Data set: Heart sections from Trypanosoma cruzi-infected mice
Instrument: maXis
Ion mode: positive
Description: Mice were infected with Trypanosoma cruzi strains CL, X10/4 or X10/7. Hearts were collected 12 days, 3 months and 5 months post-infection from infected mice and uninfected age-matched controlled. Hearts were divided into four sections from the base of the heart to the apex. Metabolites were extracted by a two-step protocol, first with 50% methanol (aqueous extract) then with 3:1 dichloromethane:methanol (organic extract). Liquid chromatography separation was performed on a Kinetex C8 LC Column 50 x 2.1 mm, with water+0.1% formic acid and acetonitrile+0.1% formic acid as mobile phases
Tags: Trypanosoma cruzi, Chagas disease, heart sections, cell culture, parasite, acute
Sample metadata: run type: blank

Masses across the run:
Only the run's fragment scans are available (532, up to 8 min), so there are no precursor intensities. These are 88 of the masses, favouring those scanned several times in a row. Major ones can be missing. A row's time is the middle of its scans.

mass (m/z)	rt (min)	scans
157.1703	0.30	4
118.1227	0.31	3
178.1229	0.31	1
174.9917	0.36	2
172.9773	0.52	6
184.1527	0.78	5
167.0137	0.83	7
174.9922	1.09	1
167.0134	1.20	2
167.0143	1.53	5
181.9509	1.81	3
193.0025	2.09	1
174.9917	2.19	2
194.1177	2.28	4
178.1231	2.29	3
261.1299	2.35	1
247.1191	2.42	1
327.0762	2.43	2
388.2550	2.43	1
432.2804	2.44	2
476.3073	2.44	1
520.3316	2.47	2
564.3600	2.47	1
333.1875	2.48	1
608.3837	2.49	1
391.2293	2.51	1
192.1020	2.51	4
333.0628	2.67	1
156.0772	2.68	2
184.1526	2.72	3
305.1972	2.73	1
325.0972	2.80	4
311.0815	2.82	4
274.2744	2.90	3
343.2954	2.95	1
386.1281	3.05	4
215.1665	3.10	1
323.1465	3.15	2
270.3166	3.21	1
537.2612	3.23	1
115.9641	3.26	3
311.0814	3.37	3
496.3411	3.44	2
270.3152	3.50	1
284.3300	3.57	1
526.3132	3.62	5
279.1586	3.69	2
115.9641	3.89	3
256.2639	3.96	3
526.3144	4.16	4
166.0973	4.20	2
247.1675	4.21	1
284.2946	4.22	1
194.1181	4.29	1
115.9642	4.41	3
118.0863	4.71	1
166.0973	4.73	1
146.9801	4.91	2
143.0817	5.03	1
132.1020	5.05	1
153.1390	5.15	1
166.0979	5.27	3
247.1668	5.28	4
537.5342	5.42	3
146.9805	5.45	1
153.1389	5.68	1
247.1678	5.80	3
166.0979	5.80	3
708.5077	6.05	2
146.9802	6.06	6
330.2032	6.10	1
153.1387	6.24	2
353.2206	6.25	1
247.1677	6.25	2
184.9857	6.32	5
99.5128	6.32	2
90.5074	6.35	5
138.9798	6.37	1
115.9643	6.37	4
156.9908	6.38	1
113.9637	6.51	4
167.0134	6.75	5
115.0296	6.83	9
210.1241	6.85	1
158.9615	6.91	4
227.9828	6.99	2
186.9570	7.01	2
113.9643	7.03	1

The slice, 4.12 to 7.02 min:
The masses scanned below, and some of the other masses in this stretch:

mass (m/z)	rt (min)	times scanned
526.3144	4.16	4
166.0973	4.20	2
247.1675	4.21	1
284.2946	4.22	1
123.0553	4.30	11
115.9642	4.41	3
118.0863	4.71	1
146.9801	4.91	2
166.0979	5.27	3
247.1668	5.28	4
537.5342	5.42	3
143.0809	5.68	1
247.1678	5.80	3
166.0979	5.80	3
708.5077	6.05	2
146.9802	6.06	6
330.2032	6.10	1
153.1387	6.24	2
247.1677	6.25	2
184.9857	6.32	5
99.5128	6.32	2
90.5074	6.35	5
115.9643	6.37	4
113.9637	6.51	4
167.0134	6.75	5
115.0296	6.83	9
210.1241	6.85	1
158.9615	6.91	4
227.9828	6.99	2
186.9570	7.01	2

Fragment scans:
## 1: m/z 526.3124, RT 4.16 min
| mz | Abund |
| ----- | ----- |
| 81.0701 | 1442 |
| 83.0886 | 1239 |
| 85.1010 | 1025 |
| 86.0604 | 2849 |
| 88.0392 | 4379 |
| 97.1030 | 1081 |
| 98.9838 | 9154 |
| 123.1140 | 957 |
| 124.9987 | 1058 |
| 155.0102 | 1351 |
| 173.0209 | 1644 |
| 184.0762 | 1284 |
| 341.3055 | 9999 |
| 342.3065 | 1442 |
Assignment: Tentatively the lipid LPS 18:0 (C24H48NO9P, [M+H]+). Estimated probability 0.52.
Peak formulas, by exact mass: 341.3055: C21H41O3+ loss of C3H8NO6P; 184.0762: C12H10NO+; 173.0209: C3H10O6P+; 155.0102: C3H8O5P+; 124.9987: C2H6O4P+; 98.9838: H4O4P+; 88.0392: C3H6NO2+; 86.0604: C4H8NO+; 85.1010: C6H13+; 81.0701: C6H9+

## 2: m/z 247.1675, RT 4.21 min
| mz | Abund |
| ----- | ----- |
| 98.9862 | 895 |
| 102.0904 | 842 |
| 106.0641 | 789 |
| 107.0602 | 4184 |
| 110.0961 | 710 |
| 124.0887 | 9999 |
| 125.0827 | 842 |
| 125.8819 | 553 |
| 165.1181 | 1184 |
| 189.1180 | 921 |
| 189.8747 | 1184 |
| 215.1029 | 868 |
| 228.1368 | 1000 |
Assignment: Composition C12H19N6+; not identified further. This scan alone may not settle the call. Much of the strong signal is not assigned to this ion.

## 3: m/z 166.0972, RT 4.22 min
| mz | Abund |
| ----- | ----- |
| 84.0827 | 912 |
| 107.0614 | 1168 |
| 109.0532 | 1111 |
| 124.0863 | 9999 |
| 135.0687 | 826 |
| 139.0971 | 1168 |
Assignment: Likely formula C8H11N3O ([M+H]+, ion C8H12N3O+). This scan alone may not settle the call. Estimated probability 0.84.
Peak formulas, by exact mass: 124.0863: C6H10N3+ loss of C2H2O; 107.0614: C6H7N2+ loss of C2H5NO
Chance of each structure for C8H11N3O [M+H]+: N-(4,6-dimethylpyrimidin-2-yl)acetamide, CC(=O)Nc1nc(C)cc(C)n1 15%; something else 85%

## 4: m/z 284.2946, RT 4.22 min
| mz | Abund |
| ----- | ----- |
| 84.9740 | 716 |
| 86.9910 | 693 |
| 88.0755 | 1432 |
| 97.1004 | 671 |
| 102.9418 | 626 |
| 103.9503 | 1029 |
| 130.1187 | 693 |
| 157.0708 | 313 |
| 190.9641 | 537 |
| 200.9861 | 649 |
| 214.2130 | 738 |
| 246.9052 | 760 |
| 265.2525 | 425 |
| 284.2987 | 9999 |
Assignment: Low-mass fragments fit 97.1004 C7H13+, 88.0755 C4H10NO+.

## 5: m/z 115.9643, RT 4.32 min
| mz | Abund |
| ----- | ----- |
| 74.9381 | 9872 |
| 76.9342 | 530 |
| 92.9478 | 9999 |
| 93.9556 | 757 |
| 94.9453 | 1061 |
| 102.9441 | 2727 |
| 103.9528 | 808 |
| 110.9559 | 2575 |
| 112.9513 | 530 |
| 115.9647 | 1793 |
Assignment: Likely inorganic or metal-containing ion. Estimated probability 0.80.

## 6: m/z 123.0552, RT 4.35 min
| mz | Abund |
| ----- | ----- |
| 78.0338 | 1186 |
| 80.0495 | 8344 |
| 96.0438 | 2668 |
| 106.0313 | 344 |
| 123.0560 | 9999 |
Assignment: [M+H]+ of C6H6N2O, probably Nicotinamide, NC(=O)c1cccnc1. Estimated probability 0.90. Likely class: Pyridines and derivatives.
Peak formulas, by exact mass: 123.0560: C6H7N2O+ (precursor); 96.0438: C5H6NO+ loss of HCN; 80.0495: C5H6N+ loss of HNCO; 78.0338: C5H4N+ loss of CH3NO
Chance of each structure for C6H6N2O [M+H]+: Nicotinamide, NC(=O)c1cccnc1 90%; something else 10%

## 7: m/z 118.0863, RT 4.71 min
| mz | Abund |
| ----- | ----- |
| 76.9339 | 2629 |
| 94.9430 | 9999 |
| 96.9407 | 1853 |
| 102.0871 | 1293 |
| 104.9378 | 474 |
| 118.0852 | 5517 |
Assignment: Best ion formula, uncertain: C5H12NO2+. Much of the strong signal is not assigned to this ion.

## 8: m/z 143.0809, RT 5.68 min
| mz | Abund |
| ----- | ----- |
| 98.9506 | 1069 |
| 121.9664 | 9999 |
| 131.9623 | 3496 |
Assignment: Best ion formula, uncertain: C6H11N2O2+. Much of the strong signal is not assigned to this ion.

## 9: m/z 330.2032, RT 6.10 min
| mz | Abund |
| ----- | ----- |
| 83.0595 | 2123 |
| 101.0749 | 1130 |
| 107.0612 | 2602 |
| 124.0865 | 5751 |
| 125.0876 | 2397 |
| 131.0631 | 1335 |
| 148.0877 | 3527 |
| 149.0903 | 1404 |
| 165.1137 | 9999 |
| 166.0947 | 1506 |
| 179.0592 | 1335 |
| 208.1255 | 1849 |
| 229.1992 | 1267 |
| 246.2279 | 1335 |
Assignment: Ranked ion formulas (unconfirmed): C15H28N3O5+, score 0.09.

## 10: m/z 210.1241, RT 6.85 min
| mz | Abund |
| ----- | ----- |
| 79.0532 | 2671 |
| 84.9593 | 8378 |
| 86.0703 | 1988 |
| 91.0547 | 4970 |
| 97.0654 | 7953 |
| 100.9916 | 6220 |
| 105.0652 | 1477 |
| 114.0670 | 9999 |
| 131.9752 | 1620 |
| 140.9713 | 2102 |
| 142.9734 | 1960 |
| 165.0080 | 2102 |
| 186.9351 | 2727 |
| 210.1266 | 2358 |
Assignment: Low-mass fragments fit 91.0547 C7H7+.

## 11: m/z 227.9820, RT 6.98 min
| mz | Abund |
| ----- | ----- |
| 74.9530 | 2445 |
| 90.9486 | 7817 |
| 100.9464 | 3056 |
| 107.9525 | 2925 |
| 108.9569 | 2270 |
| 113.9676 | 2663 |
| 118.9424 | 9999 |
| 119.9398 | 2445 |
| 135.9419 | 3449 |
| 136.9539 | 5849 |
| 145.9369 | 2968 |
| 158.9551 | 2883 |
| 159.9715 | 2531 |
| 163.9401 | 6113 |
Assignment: Likely inorganic or metal-containing ion. This scan alone may not settle the call. Estimated probability 0.78.

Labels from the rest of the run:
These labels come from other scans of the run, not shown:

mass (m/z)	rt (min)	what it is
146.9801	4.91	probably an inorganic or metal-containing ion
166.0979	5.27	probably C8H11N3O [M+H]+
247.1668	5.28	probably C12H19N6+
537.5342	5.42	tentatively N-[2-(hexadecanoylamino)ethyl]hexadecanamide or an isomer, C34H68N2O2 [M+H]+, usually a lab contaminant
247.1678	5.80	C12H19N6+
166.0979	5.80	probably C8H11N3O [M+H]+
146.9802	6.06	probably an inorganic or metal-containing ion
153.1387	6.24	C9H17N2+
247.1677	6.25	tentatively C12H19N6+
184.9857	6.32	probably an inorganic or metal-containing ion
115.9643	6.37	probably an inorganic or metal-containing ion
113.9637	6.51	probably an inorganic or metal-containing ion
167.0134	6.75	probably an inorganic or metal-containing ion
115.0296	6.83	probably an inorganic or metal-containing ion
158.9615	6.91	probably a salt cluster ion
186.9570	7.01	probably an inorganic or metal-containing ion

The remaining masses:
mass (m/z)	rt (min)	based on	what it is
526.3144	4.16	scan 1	tentatively LPS 18:0, C24H48NO9P [M+H]+
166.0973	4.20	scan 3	probably C8H11N3O [M+H]+
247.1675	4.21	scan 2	probably C12H19N6+ (the spectrum may be mixed)
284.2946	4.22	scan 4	unlabelled
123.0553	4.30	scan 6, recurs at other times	likely Nicotinamide, C6H6N2O [M+H]+ (perhaps background, or a peak's tail)
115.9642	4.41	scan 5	probably an inorganic or metal-containing ion
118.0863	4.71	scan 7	tentatively C5H12NO2+ (the spectrum may be mixed)
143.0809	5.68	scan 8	tentatively C6H11N2O2+ (the spectrum may be mixed)
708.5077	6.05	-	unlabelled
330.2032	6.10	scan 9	unlabelled
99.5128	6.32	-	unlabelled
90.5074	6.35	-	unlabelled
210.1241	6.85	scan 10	unlabelled
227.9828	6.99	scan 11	probably an inorganic or metal-containing ion